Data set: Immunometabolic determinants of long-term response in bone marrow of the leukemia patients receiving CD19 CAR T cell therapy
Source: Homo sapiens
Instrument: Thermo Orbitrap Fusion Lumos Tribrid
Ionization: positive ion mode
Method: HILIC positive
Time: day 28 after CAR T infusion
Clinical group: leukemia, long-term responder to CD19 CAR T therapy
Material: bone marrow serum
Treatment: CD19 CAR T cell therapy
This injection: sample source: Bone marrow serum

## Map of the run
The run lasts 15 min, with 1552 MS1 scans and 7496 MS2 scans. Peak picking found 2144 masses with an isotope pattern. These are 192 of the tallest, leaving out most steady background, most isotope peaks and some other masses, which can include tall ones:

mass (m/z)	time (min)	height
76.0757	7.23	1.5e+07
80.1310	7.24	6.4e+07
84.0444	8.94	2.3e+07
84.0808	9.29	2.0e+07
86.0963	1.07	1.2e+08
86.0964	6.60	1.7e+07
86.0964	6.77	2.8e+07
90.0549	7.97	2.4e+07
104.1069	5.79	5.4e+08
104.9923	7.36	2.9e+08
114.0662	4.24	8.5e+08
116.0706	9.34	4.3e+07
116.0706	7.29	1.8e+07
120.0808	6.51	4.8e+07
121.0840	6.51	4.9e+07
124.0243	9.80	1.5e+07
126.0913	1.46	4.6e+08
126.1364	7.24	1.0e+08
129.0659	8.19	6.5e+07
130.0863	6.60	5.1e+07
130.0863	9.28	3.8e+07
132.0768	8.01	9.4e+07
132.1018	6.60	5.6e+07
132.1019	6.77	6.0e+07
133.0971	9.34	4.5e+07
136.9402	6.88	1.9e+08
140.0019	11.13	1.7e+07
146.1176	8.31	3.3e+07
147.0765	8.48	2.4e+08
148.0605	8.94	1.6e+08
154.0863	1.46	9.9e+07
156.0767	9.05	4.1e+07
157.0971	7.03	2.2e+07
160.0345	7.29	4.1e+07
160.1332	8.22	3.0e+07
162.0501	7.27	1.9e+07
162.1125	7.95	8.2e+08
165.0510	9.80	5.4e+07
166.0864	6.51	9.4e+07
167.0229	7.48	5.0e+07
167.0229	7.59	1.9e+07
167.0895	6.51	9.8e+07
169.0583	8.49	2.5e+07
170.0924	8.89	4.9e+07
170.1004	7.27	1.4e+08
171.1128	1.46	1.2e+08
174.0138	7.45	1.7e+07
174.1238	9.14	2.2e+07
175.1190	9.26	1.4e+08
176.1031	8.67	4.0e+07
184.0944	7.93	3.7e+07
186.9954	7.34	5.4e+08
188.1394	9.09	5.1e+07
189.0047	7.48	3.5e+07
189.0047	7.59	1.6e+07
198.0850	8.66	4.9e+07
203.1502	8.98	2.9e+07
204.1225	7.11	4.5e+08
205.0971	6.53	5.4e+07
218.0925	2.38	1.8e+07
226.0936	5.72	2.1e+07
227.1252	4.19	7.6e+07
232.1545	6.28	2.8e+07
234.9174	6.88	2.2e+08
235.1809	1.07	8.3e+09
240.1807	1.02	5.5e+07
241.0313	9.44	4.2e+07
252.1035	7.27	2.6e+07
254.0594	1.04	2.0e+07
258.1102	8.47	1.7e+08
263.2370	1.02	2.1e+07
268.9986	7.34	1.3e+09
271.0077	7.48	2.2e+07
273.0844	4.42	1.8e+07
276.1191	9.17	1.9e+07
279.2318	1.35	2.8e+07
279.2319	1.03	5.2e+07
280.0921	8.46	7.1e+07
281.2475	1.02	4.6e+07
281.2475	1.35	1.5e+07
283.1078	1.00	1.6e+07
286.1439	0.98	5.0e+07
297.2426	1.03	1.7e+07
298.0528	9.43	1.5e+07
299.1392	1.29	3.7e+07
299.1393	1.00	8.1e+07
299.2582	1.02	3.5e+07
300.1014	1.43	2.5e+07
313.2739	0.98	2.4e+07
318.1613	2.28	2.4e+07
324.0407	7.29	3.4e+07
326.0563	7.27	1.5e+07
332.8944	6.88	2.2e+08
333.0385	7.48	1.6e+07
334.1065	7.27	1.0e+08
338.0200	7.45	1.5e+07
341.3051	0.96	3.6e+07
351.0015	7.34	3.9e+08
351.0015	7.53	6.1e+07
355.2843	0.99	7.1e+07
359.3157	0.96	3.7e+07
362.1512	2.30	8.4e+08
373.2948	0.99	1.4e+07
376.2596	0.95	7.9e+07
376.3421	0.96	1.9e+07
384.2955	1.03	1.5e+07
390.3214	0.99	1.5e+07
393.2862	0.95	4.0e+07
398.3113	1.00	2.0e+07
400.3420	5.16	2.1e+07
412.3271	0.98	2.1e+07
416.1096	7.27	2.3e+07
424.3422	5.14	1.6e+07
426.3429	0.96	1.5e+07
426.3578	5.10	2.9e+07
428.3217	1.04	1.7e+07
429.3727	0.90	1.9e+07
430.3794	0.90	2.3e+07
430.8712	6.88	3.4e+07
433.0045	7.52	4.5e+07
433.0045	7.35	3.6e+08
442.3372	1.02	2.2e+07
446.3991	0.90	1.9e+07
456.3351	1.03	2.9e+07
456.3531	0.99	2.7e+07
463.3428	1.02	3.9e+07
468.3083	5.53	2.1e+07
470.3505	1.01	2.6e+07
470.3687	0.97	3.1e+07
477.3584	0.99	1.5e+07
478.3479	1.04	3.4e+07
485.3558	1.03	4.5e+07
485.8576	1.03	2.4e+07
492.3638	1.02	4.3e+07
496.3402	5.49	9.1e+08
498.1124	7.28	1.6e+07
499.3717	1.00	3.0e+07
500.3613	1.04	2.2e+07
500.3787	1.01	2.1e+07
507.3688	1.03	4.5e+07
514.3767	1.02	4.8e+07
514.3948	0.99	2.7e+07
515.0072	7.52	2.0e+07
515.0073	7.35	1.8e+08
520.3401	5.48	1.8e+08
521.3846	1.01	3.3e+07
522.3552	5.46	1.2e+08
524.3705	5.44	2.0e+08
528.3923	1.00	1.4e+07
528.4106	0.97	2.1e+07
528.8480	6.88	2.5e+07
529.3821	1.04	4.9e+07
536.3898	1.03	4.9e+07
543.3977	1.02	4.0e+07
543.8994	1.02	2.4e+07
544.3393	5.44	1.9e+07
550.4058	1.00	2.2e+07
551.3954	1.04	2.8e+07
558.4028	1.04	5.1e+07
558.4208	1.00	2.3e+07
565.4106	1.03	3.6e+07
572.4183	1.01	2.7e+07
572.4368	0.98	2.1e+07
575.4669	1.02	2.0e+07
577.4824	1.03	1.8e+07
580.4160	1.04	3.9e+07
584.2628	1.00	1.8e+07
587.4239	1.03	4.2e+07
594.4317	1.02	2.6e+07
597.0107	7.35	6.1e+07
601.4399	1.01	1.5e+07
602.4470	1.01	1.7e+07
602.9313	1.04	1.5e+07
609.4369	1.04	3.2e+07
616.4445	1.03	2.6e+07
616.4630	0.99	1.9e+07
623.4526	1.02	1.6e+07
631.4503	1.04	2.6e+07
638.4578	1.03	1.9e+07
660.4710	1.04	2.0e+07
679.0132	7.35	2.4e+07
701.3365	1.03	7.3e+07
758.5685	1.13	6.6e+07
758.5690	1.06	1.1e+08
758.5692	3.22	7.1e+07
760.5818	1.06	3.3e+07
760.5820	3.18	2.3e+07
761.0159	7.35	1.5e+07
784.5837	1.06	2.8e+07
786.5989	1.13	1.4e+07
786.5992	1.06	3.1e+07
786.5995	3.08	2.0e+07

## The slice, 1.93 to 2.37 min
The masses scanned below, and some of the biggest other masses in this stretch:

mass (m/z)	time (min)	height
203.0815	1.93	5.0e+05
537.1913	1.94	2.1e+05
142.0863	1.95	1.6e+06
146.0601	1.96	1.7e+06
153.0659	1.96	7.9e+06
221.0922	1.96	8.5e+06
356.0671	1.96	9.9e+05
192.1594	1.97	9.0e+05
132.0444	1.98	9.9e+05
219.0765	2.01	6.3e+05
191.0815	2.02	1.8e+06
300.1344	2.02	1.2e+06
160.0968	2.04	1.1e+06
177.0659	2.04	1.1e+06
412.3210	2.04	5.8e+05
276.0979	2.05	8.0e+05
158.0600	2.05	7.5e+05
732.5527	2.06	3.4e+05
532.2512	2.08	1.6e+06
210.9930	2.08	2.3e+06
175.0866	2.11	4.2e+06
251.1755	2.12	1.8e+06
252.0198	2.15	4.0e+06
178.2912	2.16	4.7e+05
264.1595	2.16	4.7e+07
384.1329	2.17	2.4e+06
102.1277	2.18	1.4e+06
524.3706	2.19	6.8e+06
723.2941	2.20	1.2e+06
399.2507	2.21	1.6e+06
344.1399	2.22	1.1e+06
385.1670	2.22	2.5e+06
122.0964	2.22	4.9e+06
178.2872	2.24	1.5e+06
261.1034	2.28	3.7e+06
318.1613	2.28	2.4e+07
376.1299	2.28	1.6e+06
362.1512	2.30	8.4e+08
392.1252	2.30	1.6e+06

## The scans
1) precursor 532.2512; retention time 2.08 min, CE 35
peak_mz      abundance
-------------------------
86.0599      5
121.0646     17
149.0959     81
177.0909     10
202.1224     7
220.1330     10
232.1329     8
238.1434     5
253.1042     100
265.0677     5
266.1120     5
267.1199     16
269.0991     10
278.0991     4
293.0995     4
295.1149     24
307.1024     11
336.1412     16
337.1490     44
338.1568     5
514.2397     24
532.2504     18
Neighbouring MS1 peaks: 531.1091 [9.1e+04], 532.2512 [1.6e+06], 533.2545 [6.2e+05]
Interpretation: Precursor loses H2O to 514.2397. Tentative formulas, best first: C26H39NNaO9+, score 0.77. The first would be C26H39NO9 as [M+Na]+. If C26H39NNaO9+: assigned product ions: 514.2397 C26H37NNaO8+, 338.1568 C15H25NNaO6+, 337.1490 C14H25O9+, 336.1412 C15H23NNaO6+, 295.1149 C13H20NaO6+, 293.0995 C13H18NaO6+, 278.0991 C12H17NNaO5+, 269.0991 C11H18NaO6+, 267.1199 C12H20NaO5+, 265.0677 C11H14NaO6+, 253.1042 C11H18NaO5+, 238.1434 C13H20NO3+, 232.1329 C14H18NO2+, 220.1330 C13H18NO2+, 202.1224 C13H16NO+, 177.0909 C11H13O2+, 149.0959 C10H13O+, 121.0646 C8H9O+, 86.0599 C4H8NO+.

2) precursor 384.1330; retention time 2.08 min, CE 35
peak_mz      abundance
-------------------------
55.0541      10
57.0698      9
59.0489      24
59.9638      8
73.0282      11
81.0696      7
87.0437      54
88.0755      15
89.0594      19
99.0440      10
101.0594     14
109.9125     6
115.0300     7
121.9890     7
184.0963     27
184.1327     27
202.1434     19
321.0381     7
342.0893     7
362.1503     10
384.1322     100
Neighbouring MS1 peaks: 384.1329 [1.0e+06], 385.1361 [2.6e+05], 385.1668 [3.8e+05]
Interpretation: [M+Na]+ of C18H20FN3O4, probably Levofloxacin, CC1COc2c(N3CCN(C)CC3)c(F)cc3c(=O)c(C(=O)O)cn1c23. (p = 0.86). Likely class: Quinolines and derivatives. Another ion of the same compound would help confirm this.
Peaks:
- 384.1322: precursor
- 184.1327: C10H18NO2+
- 121.9890: C3FN2NaO+•
- 115.0300: C4H4FN2O+
- 101.0594: C5H9O2+
- 99.0440: C5H7O2+
- 88.0755: C4H10NO+
- 87.0437: C4H7O2+
- 81.0696: C6H9+
- 73.0282: C3H5O2+
- 59.0489: C3H7O+
- 57.0698: C4H9+
- 55.0541: C4H7+

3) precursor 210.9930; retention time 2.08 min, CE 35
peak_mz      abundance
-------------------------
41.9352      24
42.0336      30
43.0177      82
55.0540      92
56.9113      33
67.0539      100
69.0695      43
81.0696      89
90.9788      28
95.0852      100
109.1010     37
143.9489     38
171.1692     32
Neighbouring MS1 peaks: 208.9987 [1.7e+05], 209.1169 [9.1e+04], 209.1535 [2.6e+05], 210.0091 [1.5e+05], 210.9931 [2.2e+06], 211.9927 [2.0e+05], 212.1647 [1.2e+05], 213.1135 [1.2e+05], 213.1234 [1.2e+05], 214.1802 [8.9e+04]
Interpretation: No confident match or formula.

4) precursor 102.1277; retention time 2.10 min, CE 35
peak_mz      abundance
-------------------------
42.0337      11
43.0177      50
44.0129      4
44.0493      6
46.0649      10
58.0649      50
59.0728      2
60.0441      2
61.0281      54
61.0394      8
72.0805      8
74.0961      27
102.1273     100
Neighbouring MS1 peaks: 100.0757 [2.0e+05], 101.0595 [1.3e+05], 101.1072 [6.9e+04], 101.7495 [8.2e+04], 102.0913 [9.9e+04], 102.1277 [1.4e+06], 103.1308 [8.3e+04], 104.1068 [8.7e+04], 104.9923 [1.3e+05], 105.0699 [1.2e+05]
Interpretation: The ion is C6H16N+.

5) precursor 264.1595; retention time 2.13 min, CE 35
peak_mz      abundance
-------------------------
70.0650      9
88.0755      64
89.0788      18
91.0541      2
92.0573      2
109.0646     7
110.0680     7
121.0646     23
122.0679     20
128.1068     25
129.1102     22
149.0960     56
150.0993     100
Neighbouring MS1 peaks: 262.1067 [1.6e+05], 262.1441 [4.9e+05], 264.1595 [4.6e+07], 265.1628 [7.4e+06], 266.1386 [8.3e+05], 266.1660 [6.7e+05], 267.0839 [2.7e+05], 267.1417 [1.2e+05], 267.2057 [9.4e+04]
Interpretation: Likely formula C15H21NO3 ([M+H]+, ion C15H22NO3+). (p = 0.96).
Peaks:
- 149.0960: C10H13O+
- 128.1068: C7H14NO+
- 121.0646: C8H9O+
- 109.0646: C7H9O+
- 88.0755: C4H10NO+
- 70.0650: C4H8N+
Chance of each structure for C15H21NO3 [M+H]+:
- 1-(4-methoxyphenyl)-2-methyl-2-morpholin-4-ylpropan-1-one, COc1ccc(C(=O)C(C)(C)N2CCOCC2)cc1, p=27%
- 1-(3-methoxyphenyl)-2-methyl-2-morpholin-4-ylpropan-1-one, COc1cccc(C(=O)C(C)(C)N2CCOCC2)c1, p=5%
- 2-(4-methoxyphenyl)-2-methyl-1-morpholin-4-ylpropan-1-one, COc1ccc(C(C)(C)C(=O)N2CCOCC2)cc1, p=4%
- not listed, p=64%

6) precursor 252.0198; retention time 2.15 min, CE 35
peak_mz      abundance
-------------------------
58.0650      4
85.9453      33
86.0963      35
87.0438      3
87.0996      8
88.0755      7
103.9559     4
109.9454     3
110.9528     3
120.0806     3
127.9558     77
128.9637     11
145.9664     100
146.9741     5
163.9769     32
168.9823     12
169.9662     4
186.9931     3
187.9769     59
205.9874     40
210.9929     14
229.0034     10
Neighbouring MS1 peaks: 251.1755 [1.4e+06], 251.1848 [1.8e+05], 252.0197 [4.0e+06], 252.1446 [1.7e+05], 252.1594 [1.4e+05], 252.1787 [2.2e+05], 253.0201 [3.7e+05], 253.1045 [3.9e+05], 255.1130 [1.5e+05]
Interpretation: Likely inorganic or metal-containing ion. (p = 0.80)

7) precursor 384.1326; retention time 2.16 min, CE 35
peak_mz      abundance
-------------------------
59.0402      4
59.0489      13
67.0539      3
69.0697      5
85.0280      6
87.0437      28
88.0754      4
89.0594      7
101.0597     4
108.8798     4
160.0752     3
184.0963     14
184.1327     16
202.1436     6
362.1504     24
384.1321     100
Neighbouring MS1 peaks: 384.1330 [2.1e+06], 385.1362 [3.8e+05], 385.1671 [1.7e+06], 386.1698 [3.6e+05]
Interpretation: Small ions: 101.0597 C5H9O2+, 89.0594 C4H9O2+, 88.0754 C4H10NO+, 87.0437 C4H7O2+, 85.0280 C4H5O2+, 69.0697 C5H9+, 67.0539 C5H7+, 59.0489 C3H7O+. Commonly read as 89.0594 (polyethylene glycol unit), though other structures fit.

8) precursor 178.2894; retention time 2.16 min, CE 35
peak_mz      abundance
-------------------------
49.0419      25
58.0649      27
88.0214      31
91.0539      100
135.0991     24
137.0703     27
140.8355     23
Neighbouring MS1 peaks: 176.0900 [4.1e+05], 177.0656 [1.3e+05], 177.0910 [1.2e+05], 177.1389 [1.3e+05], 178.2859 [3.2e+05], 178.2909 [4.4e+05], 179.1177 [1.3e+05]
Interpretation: Unassigned.

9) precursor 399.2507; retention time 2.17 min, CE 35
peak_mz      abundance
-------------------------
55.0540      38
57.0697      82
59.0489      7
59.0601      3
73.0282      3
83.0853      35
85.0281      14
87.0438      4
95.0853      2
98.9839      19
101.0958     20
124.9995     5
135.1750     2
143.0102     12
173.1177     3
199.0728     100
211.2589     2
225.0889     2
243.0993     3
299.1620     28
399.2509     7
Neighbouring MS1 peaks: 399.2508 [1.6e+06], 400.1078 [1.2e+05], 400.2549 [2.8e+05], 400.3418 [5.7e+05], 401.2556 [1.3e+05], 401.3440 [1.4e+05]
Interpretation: [M+H]+ of C18H39O7P; best candidate, uncertain: Tri(butoxyethyl)phosphate, CCCCOCCOP(=O)(OCCOCCCC)OCCOCCCC. (p = 0.54).
Peaks:
- 399.2509: precursor
- 199.0728: C6H16O5P+
- 143.0102: C2H8O5P+
- 124.9995: C2H6O4P+
- 101.0958: C6H13O+
- 98.9839: H4O4P+
- 85.0281: C4H5O2+
- 83.0853: C6H11+
- 59.0489: C3H7O+
- 57.0697: C4H9+
- 55.0540: C4H7+
Chance of each structure for C18H39O7P [M+H]+:
- Tri(butoxyethyl)phosphate, CCCCOCCOP(=O)(OCCOCCCC)OCCOCCCC, p=54%
- not listed, p=46%

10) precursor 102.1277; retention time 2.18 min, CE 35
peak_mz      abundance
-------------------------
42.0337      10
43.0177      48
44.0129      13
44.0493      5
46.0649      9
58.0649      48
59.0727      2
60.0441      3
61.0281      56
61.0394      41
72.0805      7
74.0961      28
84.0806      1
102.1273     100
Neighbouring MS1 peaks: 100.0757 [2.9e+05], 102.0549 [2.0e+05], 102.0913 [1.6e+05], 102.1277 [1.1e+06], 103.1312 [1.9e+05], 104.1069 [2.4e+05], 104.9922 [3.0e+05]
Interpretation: The ion is C6H16N+.

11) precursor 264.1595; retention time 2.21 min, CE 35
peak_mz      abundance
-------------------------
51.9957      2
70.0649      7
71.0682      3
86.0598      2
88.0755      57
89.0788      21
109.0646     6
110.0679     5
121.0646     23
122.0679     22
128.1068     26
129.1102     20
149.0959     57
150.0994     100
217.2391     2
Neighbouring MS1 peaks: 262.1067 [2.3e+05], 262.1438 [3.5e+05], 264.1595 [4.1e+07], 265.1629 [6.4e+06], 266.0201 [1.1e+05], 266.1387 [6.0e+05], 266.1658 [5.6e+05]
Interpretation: Likely formula C15H21NO3 ([M+H]+, ion C15H22NO3+). Some main peaks are unassigned, so the spectrum may be mixed.

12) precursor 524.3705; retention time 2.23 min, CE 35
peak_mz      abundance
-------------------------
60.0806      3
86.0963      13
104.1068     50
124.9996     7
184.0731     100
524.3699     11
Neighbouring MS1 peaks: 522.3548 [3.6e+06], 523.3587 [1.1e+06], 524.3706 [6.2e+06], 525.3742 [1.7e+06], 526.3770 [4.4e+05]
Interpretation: LPC 18:0, C26H54NO7P, [M+H]+; lysophosphatidylcholine by its class-specific fragments. Branching and the place of the chain on the backbone are not determined.
Peaks:
- 524.3699: precursor
- 184.0731: C5H15NO4P+
- 124.9996: C2H6O4P+
- 104.1068: C5H14NO+
- 86.0963: C5H12N+

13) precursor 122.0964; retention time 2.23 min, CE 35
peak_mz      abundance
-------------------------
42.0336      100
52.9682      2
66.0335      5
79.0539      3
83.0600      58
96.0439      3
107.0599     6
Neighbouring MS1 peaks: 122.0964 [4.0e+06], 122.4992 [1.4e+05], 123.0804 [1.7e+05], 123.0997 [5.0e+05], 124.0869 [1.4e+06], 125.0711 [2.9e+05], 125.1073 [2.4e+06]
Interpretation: Likely formula C8H11N ([M+H]+, ion C8H12N+). (p = 0.94).
Peaks:
- 66.0335: C4H4N+
- 42.0336: C2H4N+
Chance of each structure for C8H11N [M+H]+:
- Phenethylamine, NCCc1ccccc1, p=9%
- 2,6-Xylidine, Cc1cccc(C)c1N, p=4%
- not listed, p=87%

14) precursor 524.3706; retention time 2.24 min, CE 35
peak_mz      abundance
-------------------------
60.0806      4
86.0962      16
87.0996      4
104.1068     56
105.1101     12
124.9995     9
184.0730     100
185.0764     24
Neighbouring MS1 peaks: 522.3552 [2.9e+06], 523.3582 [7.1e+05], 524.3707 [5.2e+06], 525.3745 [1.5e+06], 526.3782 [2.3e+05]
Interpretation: lysophosphatidylcholine; LPC 18:0; C26H54NO7P; [M+H]+.
Peaks:
- 184.0730: C5H15NO4P+
- 124.9995: C2H6O4P+
- 104.1068: C5H14NO+
- 86.0962: C5H12N+
- 60.0806: C3H10N+

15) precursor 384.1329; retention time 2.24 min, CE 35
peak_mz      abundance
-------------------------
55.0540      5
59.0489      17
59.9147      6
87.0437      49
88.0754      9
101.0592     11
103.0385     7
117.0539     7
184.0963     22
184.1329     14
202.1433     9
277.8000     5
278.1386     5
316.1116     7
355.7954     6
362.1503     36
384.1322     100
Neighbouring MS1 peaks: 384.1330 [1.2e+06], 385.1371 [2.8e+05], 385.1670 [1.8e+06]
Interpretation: Small ions: 117.0539 C5H9O3+, 103.0385 C4H7O3+, 101.0592 C5H9O2+, 88.0754 C4H10NO+, 87.0437 C4H7O2+, 59.0489 C3H7O+, 55.0540 C4H7+.

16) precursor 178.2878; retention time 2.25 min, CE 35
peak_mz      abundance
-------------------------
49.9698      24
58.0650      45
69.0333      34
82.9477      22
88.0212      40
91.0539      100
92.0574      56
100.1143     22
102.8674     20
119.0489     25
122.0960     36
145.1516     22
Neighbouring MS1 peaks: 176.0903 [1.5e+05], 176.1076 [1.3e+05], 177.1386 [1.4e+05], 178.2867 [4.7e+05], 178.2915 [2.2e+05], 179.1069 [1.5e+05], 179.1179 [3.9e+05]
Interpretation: No annotation.

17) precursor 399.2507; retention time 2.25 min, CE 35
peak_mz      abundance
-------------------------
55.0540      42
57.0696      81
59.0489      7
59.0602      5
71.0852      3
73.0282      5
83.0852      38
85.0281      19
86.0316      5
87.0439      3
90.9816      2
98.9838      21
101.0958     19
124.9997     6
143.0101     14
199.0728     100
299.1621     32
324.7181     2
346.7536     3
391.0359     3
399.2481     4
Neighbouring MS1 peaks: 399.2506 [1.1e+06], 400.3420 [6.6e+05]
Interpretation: [M+H]+ of C18H39O7P; best candidate, uncertain: Tri(butoxyethyl)phosphate, CCCCOCCOP(=O)(OCCOCCCC)OCCOCCCC. (p = 0.54).
Peaks:
- 399.2481: precursor
- 199.0728: C6H16O5P+
- 143.0101: C2H8O5P+
- 124.9997: C2H6O4P+
- 101.0958: C6H13O+
- 98.9838: H4O4P+
- 85.0281: C4H5O2+
- 83.0852: C6H11+
- 73.0282: C3H5O2+
- 59.0489: C3H7O+
- 57.0696: C4H9+
- 55.0540: C4H7+
Chance of each structure for C18H39O7P [M+H]+:
- Tri(butoxyethyl)phosphate, CCCCOCCOP(=O)(OCCOCCCC)OCCOCCCC, p=54%
- not listed, p=46%

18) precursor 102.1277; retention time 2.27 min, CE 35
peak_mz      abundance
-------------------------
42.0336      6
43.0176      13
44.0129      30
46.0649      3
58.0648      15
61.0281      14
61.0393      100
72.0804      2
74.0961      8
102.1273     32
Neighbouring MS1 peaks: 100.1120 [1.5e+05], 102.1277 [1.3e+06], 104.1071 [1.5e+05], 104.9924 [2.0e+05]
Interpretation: The ion is C6H16N+. Some main peaks are unassigned, so the spectrum may be mixed.

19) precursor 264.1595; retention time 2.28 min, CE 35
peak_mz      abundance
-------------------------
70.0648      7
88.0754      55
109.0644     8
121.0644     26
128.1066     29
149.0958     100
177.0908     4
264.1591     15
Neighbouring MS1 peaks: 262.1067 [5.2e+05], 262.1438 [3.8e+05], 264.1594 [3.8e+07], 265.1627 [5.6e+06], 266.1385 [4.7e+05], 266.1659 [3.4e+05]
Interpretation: The ion is C15H22NO3+. (p = 1.00). Likely class: Organooxygen compounds.
Peaks:
- 264.1591: precursor
- 149.0958: C10H13O+
- 128.1066: C7H14NO+
- 121.0644: C8H9O+
- 109.0644: C7H9O+
- 88.0754: C4H10NO+
- 70.0648: C4H8N+

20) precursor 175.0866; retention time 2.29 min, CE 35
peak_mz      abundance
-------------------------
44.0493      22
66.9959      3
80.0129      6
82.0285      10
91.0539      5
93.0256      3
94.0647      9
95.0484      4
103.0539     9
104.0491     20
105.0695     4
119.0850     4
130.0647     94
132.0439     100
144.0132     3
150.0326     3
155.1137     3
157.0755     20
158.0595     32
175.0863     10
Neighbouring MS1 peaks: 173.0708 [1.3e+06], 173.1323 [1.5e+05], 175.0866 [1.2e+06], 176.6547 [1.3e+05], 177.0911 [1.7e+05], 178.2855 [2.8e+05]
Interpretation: The ion is C10H11N2O+. May be an in-source fragment. (p = 1.00).
Peaks:
- 175.0863: precursor
- 158.0595: C10H8NO+
- 157.0755: C10H9N2+
- 132.0439: C8H6NO+
- 130.0647: C9H8N+
- 119.0850: C9H11+
- 104.0491: C7H6N+
- 103.0539: C8H7+
- 95.0484: C6H7O+
- 94.0647: C6H8N+
- 91.0539: C7H7+
- 82.0285: C4H4NO+
- 80.0129: C4H2NO+
- 44.0493: C2H6N+

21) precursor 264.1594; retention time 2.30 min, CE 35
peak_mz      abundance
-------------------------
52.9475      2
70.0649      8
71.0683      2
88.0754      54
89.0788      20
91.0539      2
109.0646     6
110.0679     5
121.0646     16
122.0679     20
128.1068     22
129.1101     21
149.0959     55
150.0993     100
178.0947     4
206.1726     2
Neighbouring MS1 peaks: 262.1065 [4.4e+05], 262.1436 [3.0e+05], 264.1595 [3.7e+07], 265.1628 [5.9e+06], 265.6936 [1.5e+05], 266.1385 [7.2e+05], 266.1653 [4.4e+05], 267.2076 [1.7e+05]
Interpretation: Likely formula C15H21NO3 ([M+H]+, ion C15H22NO3+). Some main peaks are unassigned, so the spectrum may be mixed.

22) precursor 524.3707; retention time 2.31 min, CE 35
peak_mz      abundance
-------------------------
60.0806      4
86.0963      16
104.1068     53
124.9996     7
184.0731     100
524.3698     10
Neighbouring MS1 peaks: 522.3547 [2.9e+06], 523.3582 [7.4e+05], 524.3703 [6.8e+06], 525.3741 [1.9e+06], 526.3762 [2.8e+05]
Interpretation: [M+H]+ of LPC 18:0, C26H54NO7P (rule-based lipid annotation). Branching and the place of the chain on the backbone are not determined.
Peaks:
- 524.3698: precursor
- 184.0731: C5H15NO4P+
- 124.9996: C2H6O4P+
- 104.1068: C5H14NO+
- 86.0963: C5H12N+

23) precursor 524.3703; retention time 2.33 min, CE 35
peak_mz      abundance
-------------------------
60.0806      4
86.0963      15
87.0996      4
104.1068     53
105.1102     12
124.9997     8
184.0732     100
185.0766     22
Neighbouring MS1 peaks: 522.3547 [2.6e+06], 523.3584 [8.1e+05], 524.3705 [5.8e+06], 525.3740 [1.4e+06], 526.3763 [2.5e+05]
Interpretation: Lipid: LPC 18:0 (C26H54NO7P, [M+H]+).
Peaks:
- 184.0732: C5H15NO4P+
- 124.9997: C2H6O4P+
- 104.1068: C5H14NO+
- 86.0963: C5H12N+
- 60.0806: C3H10N+

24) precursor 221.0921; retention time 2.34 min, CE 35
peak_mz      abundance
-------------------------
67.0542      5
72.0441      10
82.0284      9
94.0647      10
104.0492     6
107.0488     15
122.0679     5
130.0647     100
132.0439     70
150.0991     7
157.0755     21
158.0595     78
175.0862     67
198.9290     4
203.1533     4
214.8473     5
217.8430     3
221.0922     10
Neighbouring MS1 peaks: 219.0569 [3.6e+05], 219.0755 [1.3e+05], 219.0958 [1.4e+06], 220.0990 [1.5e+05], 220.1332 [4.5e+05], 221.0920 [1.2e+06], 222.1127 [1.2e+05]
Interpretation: Likely formula C11H12N2O3 ([M+H]+, ion C11H13N2O3+). (p = 0.99).
Peaks:
- 221.0922: precursor
- 175.0862: C10H11N2O+
- 158.0595: C10H8NO+
- 157.0755: C10H9N2+
- 132.0439: C8H6NO+
- 130.0647: C9H8N+
- 107.0488: C7H7O+
- 104.0492: C7H6N+
- 94.0647: C6H8N+
- 82.0284: C4H4NO+
- 72.0441: C3H6NO+
- 67.0542: C5H7+
Chance of each structure for C11H12N2O3 [M+H]+:
- Oxindolylalanine, NC(CC1C(=O)Nc2ccccc21)C(=O)O, p=47%
- O=C(O)C1CC2c3ccccc3NOC2N1, p=7%
- O=C(O)C1CC2(O)c3ccccc3NC2N1, p=4%
- O=C(O)C1NC2Nc3ccccc3C2C1O, p=4%
- not listed, p=38%

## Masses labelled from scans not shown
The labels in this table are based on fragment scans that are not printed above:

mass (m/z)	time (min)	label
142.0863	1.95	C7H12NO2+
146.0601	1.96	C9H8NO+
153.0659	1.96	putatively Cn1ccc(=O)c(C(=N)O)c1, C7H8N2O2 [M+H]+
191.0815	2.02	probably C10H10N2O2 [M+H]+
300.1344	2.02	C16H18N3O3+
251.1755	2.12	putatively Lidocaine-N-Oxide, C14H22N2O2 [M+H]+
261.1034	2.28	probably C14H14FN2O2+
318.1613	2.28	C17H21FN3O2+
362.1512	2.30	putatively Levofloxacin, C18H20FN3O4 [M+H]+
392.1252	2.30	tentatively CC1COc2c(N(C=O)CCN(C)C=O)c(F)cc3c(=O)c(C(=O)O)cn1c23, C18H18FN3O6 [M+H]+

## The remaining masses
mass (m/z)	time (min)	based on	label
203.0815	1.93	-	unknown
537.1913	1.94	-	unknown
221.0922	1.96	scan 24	probably C11H12N2O3 [M+H]+
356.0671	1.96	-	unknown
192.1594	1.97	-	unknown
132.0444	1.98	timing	probably an in-source fragment of the molecule that gives 221.0922 (C11H12N2O3)
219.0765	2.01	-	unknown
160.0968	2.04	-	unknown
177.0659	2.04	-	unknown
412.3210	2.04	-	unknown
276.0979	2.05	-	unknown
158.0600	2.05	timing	probably an in-source fragment of the molecule that gives 221.0922 (C11H12N2O3)
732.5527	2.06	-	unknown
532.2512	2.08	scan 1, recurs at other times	unknown (perhaps background, or a peak's tail)
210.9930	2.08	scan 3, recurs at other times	unknown (perhaps background, or a peak's tail)
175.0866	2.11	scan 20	C10H11N2O+
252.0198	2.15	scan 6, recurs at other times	probably an inorganic or metal-containing ion (perhaps background, or a peak's tail)
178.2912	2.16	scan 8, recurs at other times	unknown (perhaps background, or a peak's tail)
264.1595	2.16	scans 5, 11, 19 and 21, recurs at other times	probably C15H21NO3 [M+H]+ (perhaps background, or a peak's tail)
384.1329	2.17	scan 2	likely Levofloxacin, C18H20FN3O4 [M+Na]+
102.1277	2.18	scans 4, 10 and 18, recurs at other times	probably C6H16N+ (perhaps background, or a peak's tail)
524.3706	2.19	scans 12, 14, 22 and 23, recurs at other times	LPC 18:0, C26H54NO7P [M+H]+ (perhaps background, or a peak's tail)
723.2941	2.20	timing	probably [2M+H]+ of the molecule that gives 384.1329 (likely Levofloxacin)
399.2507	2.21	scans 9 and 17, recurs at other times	tentatively Tri(butoxyethyl)phosphate, C18H39O7P [M+H]+, usually a lab contaminant (perhaps background, or a peak's tail)
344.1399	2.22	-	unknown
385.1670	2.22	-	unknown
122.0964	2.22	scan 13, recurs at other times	probably C8H11N [M+H]+ (perhaps background, or a peak's tail)
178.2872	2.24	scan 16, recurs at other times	unknown (perhaps background, or a peak's tail)
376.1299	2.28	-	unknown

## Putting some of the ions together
- At 1.96 min, 3 masses probably come from one molecule, C11H12N2O3: 221.0922 [M+H]+, 132.0444 fragment and 158.0600 fragment.
- At 2.17 min, 2 masses probably come from one molecule, likely Levofloxacin (C18H20FN3O4): 384.1329 [M+Na]+ and 723.2941 [2M+H]+.